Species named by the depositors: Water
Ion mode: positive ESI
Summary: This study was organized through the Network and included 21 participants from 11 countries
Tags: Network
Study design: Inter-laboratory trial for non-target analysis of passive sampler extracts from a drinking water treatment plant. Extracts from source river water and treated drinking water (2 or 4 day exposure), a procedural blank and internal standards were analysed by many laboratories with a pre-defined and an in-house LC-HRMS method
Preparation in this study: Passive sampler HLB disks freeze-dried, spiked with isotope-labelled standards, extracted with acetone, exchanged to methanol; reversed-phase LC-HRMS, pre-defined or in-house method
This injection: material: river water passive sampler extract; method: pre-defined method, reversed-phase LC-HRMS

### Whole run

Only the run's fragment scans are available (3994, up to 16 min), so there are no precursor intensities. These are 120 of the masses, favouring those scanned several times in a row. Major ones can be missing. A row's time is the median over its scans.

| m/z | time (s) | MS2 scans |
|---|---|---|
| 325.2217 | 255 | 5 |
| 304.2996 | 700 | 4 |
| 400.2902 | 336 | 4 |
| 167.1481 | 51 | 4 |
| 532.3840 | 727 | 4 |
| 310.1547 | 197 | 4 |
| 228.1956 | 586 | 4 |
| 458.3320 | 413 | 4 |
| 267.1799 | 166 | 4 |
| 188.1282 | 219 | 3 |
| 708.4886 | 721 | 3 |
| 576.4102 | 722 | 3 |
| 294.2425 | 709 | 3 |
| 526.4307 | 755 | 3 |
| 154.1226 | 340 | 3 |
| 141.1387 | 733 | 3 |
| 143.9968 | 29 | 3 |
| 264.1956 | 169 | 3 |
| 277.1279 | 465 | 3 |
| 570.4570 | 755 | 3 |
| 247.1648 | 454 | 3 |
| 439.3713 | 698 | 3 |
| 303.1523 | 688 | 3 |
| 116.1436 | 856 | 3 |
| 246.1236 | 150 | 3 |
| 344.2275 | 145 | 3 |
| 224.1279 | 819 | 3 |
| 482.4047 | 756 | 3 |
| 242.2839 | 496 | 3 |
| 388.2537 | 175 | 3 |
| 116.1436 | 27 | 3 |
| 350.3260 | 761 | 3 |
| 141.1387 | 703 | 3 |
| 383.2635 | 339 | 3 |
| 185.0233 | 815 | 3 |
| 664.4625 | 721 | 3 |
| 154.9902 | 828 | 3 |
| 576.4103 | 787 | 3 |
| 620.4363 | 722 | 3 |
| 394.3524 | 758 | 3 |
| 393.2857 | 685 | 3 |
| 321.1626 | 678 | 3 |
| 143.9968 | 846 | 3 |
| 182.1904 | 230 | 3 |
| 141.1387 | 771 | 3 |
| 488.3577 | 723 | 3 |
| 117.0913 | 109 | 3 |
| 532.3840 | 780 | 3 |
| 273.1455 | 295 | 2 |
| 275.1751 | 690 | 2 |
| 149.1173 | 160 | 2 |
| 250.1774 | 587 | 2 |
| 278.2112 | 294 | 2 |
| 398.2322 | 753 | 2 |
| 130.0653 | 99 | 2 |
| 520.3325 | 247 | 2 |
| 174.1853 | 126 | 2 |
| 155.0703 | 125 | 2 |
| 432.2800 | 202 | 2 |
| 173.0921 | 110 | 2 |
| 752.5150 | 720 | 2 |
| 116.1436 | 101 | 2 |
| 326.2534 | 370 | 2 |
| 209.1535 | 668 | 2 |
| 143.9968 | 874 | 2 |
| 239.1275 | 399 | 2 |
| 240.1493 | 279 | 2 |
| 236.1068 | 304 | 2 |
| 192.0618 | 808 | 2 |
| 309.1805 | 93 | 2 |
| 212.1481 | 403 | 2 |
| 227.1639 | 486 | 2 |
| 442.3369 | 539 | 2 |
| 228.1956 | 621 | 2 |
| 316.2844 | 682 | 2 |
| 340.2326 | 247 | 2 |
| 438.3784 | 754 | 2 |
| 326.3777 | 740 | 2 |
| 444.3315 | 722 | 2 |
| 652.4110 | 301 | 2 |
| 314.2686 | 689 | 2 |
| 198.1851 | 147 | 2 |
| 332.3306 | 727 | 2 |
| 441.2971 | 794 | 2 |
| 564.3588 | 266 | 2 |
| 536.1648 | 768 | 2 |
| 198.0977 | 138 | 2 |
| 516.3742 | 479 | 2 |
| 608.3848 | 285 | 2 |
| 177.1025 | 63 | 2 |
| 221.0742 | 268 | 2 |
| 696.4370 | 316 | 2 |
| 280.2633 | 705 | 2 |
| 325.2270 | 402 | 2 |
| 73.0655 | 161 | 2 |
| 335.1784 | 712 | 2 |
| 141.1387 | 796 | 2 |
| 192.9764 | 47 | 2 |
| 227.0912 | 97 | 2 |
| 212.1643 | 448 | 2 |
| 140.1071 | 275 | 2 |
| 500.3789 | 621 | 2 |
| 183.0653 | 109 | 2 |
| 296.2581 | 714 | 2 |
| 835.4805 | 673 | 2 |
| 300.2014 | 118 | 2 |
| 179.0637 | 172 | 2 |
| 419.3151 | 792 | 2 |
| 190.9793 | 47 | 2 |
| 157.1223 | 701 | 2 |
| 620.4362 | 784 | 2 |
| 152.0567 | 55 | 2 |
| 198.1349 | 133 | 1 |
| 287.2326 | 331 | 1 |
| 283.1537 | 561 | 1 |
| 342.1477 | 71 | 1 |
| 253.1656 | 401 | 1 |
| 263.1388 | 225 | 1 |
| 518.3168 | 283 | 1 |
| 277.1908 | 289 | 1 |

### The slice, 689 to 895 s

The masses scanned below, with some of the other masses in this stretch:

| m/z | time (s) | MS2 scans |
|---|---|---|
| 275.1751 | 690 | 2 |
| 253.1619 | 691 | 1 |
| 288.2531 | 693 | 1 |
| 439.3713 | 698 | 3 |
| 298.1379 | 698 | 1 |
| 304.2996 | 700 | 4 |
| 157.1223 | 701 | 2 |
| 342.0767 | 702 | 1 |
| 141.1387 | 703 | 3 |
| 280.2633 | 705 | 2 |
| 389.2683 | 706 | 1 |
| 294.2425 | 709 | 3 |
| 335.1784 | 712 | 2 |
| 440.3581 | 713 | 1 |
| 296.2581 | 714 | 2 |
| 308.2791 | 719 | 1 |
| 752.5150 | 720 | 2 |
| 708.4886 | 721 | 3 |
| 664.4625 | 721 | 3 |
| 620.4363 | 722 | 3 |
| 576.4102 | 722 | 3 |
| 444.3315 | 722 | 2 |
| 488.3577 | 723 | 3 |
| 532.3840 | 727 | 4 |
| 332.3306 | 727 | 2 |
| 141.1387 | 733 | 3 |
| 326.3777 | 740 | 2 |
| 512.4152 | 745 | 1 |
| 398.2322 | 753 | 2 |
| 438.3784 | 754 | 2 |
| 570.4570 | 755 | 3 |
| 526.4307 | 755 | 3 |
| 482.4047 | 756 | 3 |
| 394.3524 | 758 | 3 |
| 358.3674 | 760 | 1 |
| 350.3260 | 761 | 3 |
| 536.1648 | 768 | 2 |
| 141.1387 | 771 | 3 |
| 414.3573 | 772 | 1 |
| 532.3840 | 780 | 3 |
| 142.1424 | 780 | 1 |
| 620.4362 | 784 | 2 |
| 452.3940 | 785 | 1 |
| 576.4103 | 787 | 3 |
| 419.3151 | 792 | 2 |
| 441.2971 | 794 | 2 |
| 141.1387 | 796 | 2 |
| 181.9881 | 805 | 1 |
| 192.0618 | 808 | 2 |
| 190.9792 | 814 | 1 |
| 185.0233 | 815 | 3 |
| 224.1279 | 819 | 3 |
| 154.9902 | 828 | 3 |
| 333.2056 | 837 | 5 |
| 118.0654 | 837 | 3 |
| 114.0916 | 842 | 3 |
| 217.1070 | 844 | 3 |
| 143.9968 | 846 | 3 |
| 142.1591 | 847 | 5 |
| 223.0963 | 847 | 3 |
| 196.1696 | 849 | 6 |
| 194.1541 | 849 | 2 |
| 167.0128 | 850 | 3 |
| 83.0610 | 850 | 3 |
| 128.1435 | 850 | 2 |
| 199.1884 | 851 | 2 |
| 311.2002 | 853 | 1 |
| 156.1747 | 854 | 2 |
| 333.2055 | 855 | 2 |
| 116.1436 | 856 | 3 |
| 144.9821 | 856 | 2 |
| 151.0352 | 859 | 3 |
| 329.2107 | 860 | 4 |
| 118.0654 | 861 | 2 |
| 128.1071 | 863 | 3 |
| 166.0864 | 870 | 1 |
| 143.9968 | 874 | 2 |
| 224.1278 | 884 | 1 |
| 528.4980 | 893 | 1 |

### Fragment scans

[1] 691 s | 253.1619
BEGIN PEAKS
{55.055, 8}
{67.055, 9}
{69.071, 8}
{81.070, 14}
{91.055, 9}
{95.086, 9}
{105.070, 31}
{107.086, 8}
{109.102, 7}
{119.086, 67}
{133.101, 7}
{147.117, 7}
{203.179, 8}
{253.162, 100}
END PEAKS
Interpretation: Best ion formula, uncertain: C15H25OS+. Confidence 0.58.
Fragment ions: 55.055 C4H7+; 67.055 C5H7+; 69.071 C5H9+; 81.070 C6H9+; 91.055 C7H7+; 95.086 C7H11+; 105.070 C8H9+; 107.086 C8H11+; 109.102 C8H13+; 119.086 C9H11+; 133.101 C10H13+; 147.117 C11H15+; 253.162 C15H25OS+ (precursor)

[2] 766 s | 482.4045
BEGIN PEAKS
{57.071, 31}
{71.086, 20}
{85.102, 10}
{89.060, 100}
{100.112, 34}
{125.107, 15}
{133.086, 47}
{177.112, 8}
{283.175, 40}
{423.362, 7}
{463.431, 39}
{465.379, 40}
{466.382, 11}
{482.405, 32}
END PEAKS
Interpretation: Ion formula C25H56NO7+; adduct and structure open. This scan alone may not settle the call. Confidence 0.97.
Fragment ions: 57.071 C4H9+; 71.086 C5H11+; 85.102 C6H13+; 283.175 C12H27O7+; 465.379 C25H53O7+ (NH3 lost); 482.405 C25H56NO7+ (precursor)

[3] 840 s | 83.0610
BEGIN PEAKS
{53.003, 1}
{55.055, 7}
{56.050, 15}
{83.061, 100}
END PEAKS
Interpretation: C4H7N2+; most likely C4H6N2 as [M+H]+. No structure assigned. Confidence 0.73.
Fragment ions: 56.050 C3H6N+ (HCN lost); 83.061 C4H7N2+ (precursor)
Structure candidates for C4H6N2 [M+H]+, most likely first: Fomepizole, Cc1cn[nH]c1 (0.12); 4-methylimidazole, Cc1cnc[nH]1 (0.06); 1-Methylimidazole, Cn1ccnc1 (0.05); 2-Methylimidazole, Cc1ncc[nH]1 (0.04); none of these (0.73)

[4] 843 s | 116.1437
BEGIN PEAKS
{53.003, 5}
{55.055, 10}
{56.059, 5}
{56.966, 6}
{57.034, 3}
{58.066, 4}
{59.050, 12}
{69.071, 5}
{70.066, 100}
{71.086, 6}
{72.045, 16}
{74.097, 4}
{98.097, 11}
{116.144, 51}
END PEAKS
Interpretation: Best ion formula, uncertain: C7H18N+. This spectrum alone may not be enough to confirm it.

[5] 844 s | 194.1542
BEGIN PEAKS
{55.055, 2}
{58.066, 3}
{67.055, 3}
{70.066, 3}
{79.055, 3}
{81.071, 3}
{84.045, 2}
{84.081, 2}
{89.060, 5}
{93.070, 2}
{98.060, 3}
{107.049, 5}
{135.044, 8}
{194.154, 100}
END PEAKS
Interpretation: Ion formula C12H20NO+; adduct and structure open. This scan alone may not settle the call. Confidence 0.97.
Fragment ions: 55.055 C4H7+; 58.066 C3H8N+; 67.055 C5H7+; 70.066 C4H8N+; 79.055 C6H7+; 81.071 C6H9+; 84.045 C4H6NO+; 84.081 C5H10N+; 93.070 C7H9+; 98.060 C5H8NO+ (C7H12 lost); 107.049 C7H7O+ (C5H13N lost); 194.154 C12H20NO+ (precursor)
Structure candidates for C12H19NO [M+H]+, most likely first: 1-azatricyclo[7.3.1.05,13]tridecan-2-one, O=C1CCC2CCCC3CCCN1C32 (0.15); none of these (0.85)

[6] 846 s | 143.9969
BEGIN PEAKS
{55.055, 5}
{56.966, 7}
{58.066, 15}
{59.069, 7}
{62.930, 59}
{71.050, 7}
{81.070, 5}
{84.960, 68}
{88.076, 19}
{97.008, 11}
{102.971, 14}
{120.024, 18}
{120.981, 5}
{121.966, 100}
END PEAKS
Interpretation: Not annotated.

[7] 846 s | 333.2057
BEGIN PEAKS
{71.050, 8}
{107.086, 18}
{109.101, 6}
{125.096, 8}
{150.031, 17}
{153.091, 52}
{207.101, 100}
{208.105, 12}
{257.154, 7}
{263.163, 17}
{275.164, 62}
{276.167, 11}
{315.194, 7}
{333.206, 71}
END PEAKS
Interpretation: [M+H]+ of C20H28O4; a weak lead is Cannabichromanon, CCCCCc1cc(O)c2c(c1)OC(C)(C)C(CCC(C)=O)C2=O or something close to it. Confidence 0.52.
Fragment ions: 71.050 C4H7O+; 107.086 C8H11+; 109.101 C8H13+; 125.096 C8H13O+; 150.031 C8H6O3+•; 153.091 C9H13O2+; 207.101 C12H15O3+; 257.154 C17H21O2+ (C3H8O2 lost); 275.164 C17H23O3+ (C3H6O lost); 333.206 C20H29O4+ (precursor)
Structure candidates for C20H28O4 [M+H]+, most likely first: Cannabichromanon, CCCCCc1cc(O)c2c(c1)OC(C)(C)C(CCC(C)=O)C2=O (0.33); none of these (0.67)

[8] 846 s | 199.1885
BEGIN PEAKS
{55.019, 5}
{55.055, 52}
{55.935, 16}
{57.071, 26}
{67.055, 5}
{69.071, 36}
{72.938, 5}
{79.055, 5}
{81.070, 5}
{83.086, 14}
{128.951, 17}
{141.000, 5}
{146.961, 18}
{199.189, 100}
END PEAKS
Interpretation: Not annotated.

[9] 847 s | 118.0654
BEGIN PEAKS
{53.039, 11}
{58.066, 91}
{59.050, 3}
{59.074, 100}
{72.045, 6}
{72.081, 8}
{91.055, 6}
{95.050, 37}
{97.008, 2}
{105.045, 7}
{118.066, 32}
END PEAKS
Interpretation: Ion formula C8H8N+; adduct and structure open.

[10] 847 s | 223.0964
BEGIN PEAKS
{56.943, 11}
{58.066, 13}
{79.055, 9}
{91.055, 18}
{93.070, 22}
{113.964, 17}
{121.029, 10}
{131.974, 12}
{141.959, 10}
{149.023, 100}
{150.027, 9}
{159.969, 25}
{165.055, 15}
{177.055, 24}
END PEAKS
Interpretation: [M+H]+ of C12H14O4; a weak lead is Diethyl phthalate, CCOC(=O)c1ccccc1C(=O)OCC or something close to it. Confidence 0.62.
Fragment ions: 79.055 C6H7+; 91.055 C7H7+; 93.070 C7H9+; 121.029 C7H5O2+; 149.023 C8H5O3+ (C4H10O lost); 165.055 C9H9O3+ (C3H6O lost); 177.055 C10H9O3+ (C2H6O lost)
Structure candidates for C12H14O4 [M+H]+, most likely first: Diethyl phthalate, CCOC(=O)c1ccccc1C(=O)OCC (0.30); 2,2-diethoxy-1-benzofuran-3-one, CCOC1(OCC)Oc2ccccc2C1=O (0.04); none of these (0.66)

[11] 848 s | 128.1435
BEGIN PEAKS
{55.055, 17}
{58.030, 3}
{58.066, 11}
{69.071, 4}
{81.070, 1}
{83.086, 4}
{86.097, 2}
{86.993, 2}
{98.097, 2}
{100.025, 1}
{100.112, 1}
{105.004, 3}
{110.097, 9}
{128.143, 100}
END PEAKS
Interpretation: C8H18N+; most likely C8H17N as [M+H]+. No structure assigned. Confidence 0.83.
Fragment ions: 55.055 C4H7+ (C4H11N lost); 58.066 C3H8N+ (C5H10 lost); 69.071 C5H9+ (C3H9N lost); 83.086 C6H11+ (C2H7N lost); 86.097 C5H12N+ (C3H6 lost); 98.097 C6H12N+ (C2H6 lost); 100.112 C6H14N+ (C2H4 lost); 128.143 C8H18N+ (precursor)
Structure candidates for C8H17N [M+H]+, most likely first: N-ethylhex-2-en-1-amine, CCCC=CCNCC (0.21); N-Ethyl-hexahydro-1H-azepine, CCN1CCCCCC1 (0.05); N-Ethylcyclohexylamine, CCNC1CCCCC1 (0.03); none of these (0.71)

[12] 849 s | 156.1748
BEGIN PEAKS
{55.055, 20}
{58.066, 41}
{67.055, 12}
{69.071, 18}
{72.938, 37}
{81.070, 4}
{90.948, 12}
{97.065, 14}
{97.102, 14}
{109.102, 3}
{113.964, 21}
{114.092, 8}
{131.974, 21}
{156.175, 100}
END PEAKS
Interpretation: Ion formula C10H22N+; adduct and structure open.

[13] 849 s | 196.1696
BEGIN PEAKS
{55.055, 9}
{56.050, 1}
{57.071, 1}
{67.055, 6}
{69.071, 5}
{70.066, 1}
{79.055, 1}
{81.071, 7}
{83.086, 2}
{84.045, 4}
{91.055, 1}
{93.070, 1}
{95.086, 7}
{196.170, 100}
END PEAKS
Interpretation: C12H22NO+; most likely C12H21NO as [M+H]+. No structure assigned. Confidence 0.75.
Fragment ions: 55.055 C4H7+; 56.050 C3H6N+; 57.071 C4H9+; 67.055 C5H7+; 69.071 C5H9+; 70.066 C4H8N+; 79.055 C6H7+; 81.071 C6H9+; 83.086 C6H11+; 84.045 C4H6NO+; 91.055 C7H7+; 93.070 C7H9+; 95.086 C7H11+; 196.170 C12H22NO+ (precursor)
Structure candidates for C12H21NO [M+H]+, most likely first: 5-[(E)-oct-1-enyl]pyrrolidin-2-one, CCCCCCC=CC1CCC(=O)N1 (0.17); none of these (0.83)

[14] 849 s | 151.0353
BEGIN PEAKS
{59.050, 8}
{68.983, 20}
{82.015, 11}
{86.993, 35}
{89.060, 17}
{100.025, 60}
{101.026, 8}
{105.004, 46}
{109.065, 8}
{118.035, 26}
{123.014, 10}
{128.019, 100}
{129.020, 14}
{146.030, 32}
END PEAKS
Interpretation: Reads as magnesium adduct ion (MgC5H7N2O2+). Confidence 0.79.

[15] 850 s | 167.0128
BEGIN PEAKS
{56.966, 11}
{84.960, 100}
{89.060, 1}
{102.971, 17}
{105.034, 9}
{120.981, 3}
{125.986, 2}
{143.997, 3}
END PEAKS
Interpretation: Reads as inorganic or metal-containing ion. Confidence 0.80.

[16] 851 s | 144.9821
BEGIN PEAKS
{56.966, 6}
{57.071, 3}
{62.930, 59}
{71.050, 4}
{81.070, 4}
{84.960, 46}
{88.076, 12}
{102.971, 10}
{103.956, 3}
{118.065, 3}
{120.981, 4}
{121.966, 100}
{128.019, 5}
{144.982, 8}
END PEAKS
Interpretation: Reads as iron adduct ion (FeC3H7NO2+). Confidence 0.97.

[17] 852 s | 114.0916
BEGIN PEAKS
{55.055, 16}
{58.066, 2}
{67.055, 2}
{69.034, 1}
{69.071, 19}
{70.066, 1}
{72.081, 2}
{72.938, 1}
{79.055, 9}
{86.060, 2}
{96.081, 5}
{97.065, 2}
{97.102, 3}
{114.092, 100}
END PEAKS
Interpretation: Likely Caprolactam, OC1=NCCCCC1 or a close isomer (C6H11NO, [M+H]+). Confidence 0.73.
Fragment ions: 55.055 C4H7+ (C2H5NO lost); 58.066 C3H8N+ (C3H4O lost); 67.055 C5H7+ (CH5NO lost); 69.034 C4H5O+ (C2H7N lost); 69.071 C5H9+ (CH3NO lost); 70.066 C4H8N+ (C2H4O lost); 72.081 C4H10N+ (C2H2O lost); 79.055 C6H7+ (H2O + NH3 lost); 86.060 C4H8NO+ (C2H4 lost); 96.081 C6H10N+ (H2O lost); 97.065 C6H9O+ (NH3 lost); 114.092 C6H12NO+ (precursor)
Structure candidates for C6H11NO [M+H]+, most likely first: Caprolactam, OC1=NCCCCC1 (0.35); Cyclohexanone oxime, ON=C1CCCCC1 (0.07); none of these (0.58)

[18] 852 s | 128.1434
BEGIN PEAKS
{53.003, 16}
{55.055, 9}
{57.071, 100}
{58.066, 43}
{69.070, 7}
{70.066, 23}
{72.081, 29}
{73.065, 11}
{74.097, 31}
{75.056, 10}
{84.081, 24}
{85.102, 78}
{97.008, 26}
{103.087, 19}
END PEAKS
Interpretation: C8H18N+; most likely C8H17N as [M+H]+. No structure assigned. Confidence 0.73.
Fragment ions: 55.055 C4H7+ (C4H11N lost); 57.071 C4H9+ (C4H9N lost); 58.066 C3H8N+ (C5H10 lost); 69.070 C5H9+ (C3H9N lost); 70.066 C4H8N+ (C4H10 lost); 72.081 C4H10N+ (C4H8 lost); 74.097 C4H12N+ (C4H6 lost); 84.081 C5H10N+ (C3H8 lost); 85.102 C6H13+ (C2H5N lost)

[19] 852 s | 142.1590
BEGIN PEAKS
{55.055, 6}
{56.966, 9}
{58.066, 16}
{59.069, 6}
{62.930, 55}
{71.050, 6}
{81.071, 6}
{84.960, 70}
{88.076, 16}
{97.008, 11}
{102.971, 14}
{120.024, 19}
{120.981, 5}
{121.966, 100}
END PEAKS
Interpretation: Ion formula C9H20N+; adduct and structure open. This scan alone may not settle the call. Some main peaks are unassigned, so the spectrum may be mixed.

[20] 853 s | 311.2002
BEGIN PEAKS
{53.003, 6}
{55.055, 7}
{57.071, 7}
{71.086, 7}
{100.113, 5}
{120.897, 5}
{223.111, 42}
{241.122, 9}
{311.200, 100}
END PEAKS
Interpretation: [M+H]+ of C21H26O2; a weak lead is Cannabinol, CCCCCc1cc(O)c2c(c1)OC(C)(C)c1ccc(C)cc1-2 or something close to it. Confidence 0.63.
Fragment ions: 53.003 C3HO+; 55.055 C4H7+; 57.071 C4H9+; 71.086 C5H11+; 223.111 C16H15O+ (C5H12O lost); 241.122 C16H17O2+ (C5H10 lost); 311.200 C21H27O2+ (precursor)
Structure candidates for C21H26O2 [M+H]+, most likely first: Cannabinol, CCCCCc1cc(O)c2c(c1)OC(C)(C)c1ccc(C)cc1-2 (0.27); 6,9,9-trimethyl-3-pentylxanthen-1-ol, CCCCCc1cc(O)c2c(c1)Oc1cc(C)ccc1C2(C)C (0.05); Cannabinodiol, C=C(C)c1ccc(C)cc1-c1c(O)cc(CCCCC)cc1O (0.05); CCCc1ccc(-c2ccc(C(=O)OCC(C)CC)cc2)cc1 (in silico) (0.03); none of these (0.60)

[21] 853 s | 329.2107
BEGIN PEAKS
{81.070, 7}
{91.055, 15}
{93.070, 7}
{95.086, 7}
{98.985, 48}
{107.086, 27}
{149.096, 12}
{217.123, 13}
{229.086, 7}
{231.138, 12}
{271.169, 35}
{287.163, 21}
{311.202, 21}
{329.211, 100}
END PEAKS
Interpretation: C21H29O3+; most likely C21H28O3 as [M+H]+. No structure assigned. Confidence 0.75.
Fragment ions: 81.070 C6H9+; 91.055 C7H7+; 93.070 C7H9+; 95.086 C7H11+; 107.086 C8H11+; 149.096 C10H13O+; 217.123 C14H17O2+; 229.086 C14H13O3+; 231.138 C15H19O2+ (C6H10O lost); 271.169 C18H23O2+ (C3H6O lost); 311.202 C21H27O2+ (H2O lost); 329.211 C21H29O3+ (precursor)
Structure candidates for C21H28O3 [M+H]+, most likely first: CCCCCc1cc(O)c2c(c1)OC(C)(C)C1=C2CC(C)CC1=O (0.11); CCCCCc1cc(O)c2c(c1)OC(C)(C)C1=C2C(=O)C(C)CC1 (0.05); none of these (0.84)

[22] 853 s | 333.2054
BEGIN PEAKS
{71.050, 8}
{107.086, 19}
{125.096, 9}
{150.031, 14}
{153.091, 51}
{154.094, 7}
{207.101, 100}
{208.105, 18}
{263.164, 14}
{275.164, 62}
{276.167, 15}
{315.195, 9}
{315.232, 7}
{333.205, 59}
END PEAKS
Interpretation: [M+H]+ of C20H28O4; a weak lead is Cannabichromanon, CCCCCc1cc(O)c2c(c1)OC(C)(C)C(CCC(C)=O)C2=O or something close to it. Confidence 0.52.
Fragment ions: 71.050 C4H7O+; 107.086 C8H11+; 125.096 C8H13O+; 150.031 C8H6O3+•; 153.091 C9H13O2+; 207.101 C12H15O3+; 263.164 C16H23O3+ (C4H6O lost); 315.195 C20H27O3+ (H2O lost); 333.205 C20H29O4+ (precursor)
Structure candidates for C20H28O4 [M+H]+, most likely first: Cannabichromanon, CCCCCc1cc(O)c2c(c1)OC(C)(C)C(CCC(C)=O)C2=O (0.33); none of these (0.67)

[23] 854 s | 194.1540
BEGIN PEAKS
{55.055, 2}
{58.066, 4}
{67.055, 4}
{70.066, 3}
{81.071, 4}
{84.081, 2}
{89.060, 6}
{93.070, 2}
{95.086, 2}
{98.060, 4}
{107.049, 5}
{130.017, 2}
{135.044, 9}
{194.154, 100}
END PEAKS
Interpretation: Ion formula C12H20NO+; adduct and structure open. This scan alone may not settle the call. Confidence 0.97.
Fragment ions: 55.055 C4H7+; 58.066 C3H8N+; 67.055 C5H7+; 70.066 C4H8N+; 81.071 C6H9+; 84.081 C5H10N+; 93.070 C7H9+; 95.086 C7H11+ (C5H9NO lost); 98.060 C5H8NO+ (C7H12 lost); 107.049 C7H7O+ (C5H13N lost); 194.154 C12H20NO+ (precursor)
Structure candidates for C12H19NO [M+H]+, most likely first: 1-azatricyclo[7.3.1.05,13]tridecan-2-one, O=C1CCC2CCCC3CCCN1C32 (0.15); none of these (0.85)

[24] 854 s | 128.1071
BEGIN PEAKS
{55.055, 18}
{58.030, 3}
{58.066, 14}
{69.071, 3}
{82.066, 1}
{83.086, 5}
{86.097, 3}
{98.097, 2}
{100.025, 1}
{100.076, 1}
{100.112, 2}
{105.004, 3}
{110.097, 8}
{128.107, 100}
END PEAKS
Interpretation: C7H14NO+; most likely C7H13NO as [M+H]+. No structure assigned. Confidence 0.86.
Fragment ions: 55.055 C4H7+ (C3H7NO lost); 58.030 C2H4NO+ (C5H10 lost); 58.066 C3H8N+ (C4H6O lost); 69.071 C5H9+ (C2H5NO lost); 82.066 C5H8N+ (C2H6O lost); 83.086 C6H11+ (CH3NO lost); 86.097 C5H12N+ (C2H2O lost); 98.097 C6H12N+ (CH2O lost); 100.076 C5H10NO+ (C2H4 lost); 100.112 C6H14N+ (CO lost); 110.097 C7H12N+ (H2O lost); 128.107 C7H14NO+ (precursor)
Structure candidates for C7H13NO [M+H]+, most likely first: azepane-1-carbaldehyde, O=CN1CCCCCC1 (0.07); azocan-2-one, O=C1CCCCCCN1 (0.03); none of these (0.90)

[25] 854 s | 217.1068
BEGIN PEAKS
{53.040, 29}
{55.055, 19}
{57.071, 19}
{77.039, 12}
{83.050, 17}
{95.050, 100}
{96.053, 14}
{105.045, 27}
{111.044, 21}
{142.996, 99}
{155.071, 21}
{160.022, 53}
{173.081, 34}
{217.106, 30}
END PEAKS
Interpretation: [M+H]+ of C10H16O5; a weak lead is Lactone G (AA-DEG), O=C1CCCCC(=O)OCCOCCO1 or something close to it. Confidence 0.51.
Fragment ions: 53.040 C4H5+; 55.055 C4H7+; 57.071 C4H9+; 77.039 C6H5+; 83.050 C5H7O+; 95.050 C6H7O+; 111.044 C6H7O2+; 155.071 C8H11O3+ (C2H6O2 lost); 173.081 C8H13O4+ (C2H4O lost); 217.106 C10H17O5+ (precursor)
Structure candidates for C10H16O5 [M+H]+, most likely first: Lactone G (AA-DEG), O=C1CCCCC(=O)OCCOCCO1 (0.26); none of these (0.74)

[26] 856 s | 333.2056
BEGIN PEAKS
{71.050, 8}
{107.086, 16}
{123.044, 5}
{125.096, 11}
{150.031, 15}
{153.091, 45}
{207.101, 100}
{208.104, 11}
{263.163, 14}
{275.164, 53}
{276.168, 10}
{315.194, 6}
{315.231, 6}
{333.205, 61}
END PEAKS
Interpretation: [M+H]+ of C20H28O4; a weak lead is Cannabichromanon, CCCCCc1cc(O)c2c(c1)OC(C)(C)C(CCC(C)=O)C2=O or something close to it. Confidence 0.52.
Fragment ions: 71.050 C4H7O+; 107.086 C8H11+; 123.044 C7H7O2+; 125.096 C8H13O+; 150.031 C8H6O3+•; 153.091 C9H13O2+; 207.101 C12H15O3+; 333.205 C20H29O4+ (precursor)
Structure candidates for C20H28O4 [M+H]+, most likely first: Cannabichromanon, CCCCCc1cc(O)c2c(c1)OC(C)(C)C(CCC(C)=O)C2=O (0.33); none of these (0.67)

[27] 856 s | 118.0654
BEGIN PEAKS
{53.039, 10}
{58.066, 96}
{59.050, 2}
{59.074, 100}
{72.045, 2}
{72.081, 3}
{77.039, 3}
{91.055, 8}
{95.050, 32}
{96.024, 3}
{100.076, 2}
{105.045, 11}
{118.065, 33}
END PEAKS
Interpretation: Ion formula C8H8N+; adduct and structure open.

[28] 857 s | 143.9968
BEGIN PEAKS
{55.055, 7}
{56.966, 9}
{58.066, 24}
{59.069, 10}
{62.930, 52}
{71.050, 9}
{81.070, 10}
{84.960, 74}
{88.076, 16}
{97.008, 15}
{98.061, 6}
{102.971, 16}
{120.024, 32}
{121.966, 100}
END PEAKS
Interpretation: Unassigned.

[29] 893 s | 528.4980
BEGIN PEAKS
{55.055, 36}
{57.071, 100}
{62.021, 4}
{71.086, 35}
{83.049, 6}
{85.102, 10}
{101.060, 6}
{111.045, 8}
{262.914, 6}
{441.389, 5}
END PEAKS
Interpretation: Best ion formula, uncertain: C32H66NO4+. Confidence 0.71.
Fragment ions: 55.055 C4H7+; 57.071 C4H9+; 71.086 C5H11+; 83.049 C5H7O+; 85.102 C6H13+; 101.060 C5H9O2+; 111.045 C6H7O2+

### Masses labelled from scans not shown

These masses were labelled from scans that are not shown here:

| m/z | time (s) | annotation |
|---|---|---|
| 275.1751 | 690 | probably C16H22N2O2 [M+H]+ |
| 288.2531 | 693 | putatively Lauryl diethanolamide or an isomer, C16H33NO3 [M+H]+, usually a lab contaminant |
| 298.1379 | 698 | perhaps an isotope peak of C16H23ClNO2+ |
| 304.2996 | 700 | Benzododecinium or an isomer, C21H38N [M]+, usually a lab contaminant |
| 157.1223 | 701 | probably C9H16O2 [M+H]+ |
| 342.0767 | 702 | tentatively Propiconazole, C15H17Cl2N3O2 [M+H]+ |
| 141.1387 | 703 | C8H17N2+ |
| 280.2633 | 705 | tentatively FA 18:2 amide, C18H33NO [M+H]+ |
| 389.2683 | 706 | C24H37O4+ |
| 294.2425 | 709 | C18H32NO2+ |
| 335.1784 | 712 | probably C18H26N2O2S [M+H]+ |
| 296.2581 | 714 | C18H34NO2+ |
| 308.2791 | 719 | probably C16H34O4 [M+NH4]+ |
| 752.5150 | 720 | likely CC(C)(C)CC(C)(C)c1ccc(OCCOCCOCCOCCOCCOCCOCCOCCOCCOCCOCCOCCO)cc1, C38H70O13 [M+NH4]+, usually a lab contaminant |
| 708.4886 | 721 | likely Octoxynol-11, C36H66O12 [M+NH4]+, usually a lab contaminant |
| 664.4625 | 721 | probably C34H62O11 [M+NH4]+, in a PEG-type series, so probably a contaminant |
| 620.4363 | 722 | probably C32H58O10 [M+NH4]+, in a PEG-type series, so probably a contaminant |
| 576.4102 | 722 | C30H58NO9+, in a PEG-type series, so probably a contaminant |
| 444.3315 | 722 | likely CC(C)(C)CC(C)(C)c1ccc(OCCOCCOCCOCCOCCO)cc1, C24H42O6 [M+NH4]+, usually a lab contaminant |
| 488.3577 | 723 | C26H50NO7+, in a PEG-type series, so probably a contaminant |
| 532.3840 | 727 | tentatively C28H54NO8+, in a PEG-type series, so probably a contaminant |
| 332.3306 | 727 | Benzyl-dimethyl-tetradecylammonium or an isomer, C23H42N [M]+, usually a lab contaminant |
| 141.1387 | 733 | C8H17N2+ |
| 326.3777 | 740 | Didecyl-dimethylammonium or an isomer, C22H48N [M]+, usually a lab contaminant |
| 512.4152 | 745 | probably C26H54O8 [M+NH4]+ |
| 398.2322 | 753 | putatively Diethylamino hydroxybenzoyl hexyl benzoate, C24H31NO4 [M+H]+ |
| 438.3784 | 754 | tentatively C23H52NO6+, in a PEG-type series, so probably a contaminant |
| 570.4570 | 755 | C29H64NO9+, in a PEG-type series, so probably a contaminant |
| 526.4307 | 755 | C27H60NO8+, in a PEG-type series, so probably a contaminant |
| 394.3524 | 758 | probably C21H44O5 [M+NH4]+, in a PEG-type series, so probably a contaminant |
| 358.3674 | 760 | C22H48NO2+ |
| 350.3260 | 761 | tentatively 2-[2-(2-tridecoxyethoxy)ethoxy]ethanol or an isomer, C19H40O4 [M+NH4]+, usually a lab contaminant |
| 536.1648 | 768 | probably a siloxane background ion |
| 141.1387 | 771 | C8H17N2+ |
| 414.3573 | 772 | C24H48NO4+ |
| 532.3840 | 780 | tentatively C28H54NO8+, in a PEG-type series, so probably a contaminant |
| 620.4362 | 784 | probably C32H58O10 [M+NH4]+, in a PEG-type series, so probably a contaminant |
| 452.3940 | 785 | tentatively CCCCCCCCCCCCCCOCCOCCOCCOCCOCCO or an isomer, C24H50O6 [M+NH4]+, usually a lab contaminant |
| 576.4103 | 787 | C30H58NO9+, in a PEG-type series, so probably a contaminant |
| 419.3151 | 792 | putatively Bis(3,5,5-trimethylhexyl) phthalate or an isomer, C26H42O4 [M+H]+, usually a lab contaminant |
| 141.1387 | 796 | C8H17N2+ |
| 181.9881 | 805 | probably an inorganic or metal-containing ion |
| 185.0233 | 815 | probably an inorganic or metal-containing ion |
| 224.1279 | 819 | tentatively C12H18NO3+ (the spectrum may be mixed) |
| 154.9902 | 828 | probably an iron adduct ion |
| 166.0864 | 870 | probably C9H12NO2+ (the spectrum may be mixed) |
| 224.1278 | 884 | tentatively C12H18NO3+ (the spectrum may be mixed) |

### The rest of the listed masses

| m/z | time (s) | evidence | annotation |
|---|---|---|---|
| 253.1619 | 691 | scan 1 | tentatively C15H25OS+ |
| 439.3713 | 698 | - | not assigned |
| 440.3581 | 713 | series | likely a PEG-type polymer or detergent, one of a series with steps of C2H4O |
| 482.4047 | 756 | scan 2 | probably C25H56NO7+, in a PEG-type series, so probably a contaminant |
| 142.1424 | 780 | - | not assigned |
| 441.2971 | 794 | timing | probably [M+Na]+ of the molecule that gives 419.3151 (putatively Bis(3,5,5-trimethylhexyl) phthalate or an isomer), usually a lab contaminant |
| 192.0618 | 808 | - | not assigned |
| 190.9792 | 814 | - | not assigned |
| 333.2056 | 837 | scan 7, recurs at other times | tentatively Cannabichromanon or an isomer, C20H28O4 [M+H]+ (perhaps background, or a peak's tail) |
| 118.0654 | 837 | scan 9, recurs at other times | probably C8H8N+ (perhaps background, or a peak's tail) |
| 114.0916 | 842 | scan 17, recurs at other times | likely Caprolactam or an isomer, C6H11NO [M+H]+, usually a lab contaminant (perhaps background, or a peak's tail) |
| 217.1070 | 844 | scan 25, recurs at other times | tentatively Lactone G (AA-DEG) or an isomer, C10H16O5 [M+H]+, usually a lab contaminant (perhaps background, or a peak's tail) |
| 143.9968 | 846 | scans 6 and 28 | not assigned |
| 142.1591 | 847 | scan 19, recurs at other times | probably C9H20N+ (the spectrum may be mixed) (perhaps background, or a peak's tail) |
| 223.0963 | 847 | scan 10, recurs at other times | tentatively Diethyl phthalate or an isomer, C12H14O4 [M+H]+, usually a lab contaminant (perhaps background, or a peak's tail) |
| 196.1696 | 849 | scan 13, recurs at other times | probably C12H21NO [M+H]+ (perhaps background, or a peak's tail) |
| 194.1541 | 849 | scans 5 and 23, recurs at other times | probably C12H20NO+ (perhaps background, or a peak's tail) |
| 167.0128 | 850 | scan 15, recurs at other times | probably an inorganic or metal-containing ion (perhaps background, or a peak's tail) |
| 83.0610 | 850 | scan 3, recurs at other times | probably C4H6N2 [M+H]+ (perhaps background, or a peak's tail) |
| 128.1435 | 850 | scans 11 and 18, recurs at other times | probably C8H17N [M+H]+ (perhaps background, or a peak's tail) |
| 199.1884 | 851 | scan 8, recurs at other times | not assigned (perhaps background, or a peak's tail) |
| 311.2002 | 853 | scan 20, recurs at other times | tentatively Cannabinol or an isomer, C21H26O2 [M+H]+ (perhaps background, or a peak's tail) |
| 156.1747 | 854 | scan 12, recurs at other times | probably C10H22N+ (perhaps background, or a peak's tail) |
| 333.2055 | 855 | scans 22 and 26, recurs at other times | tentatively Cannabichromanon or an isomer, C20H28O4 [M+H]+ (perhaps background, or a peak's tail) |
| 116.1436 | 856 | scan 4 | tentatively C7H18N+ |
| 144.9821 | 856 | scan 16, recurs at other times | probably an iron adduct ion (perhaps background, or a peak's tail) |
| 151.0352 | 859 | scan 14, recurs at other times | probably a magnesium adduct ion (perhaps background, or a peak's tail) |
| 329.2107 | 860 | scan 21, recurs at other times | probably C21H28O3 [M+H]+ (perhaps background, or a peak's tail) |
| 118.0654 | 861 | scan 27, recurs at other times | probably C8H8N+ (perhaps background, or a peak's tail) |
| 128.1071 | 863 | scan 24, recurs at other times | probably C7H13NO [M+H]+ (perhaps background, or a peak's tail) |
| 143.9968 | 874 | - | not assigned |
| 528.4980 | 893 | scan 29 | tentatively C32H66NO4+ |

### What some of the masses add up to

- At 792 s, 2 masses probably come from one molecule, putatively Bis(3,5,5-trimethylhexyl) phthalate or an isomer (C26H42O4), usually a lab contaminant: 419.3151 [M+H]+ and 441.2971 [M+Na]+.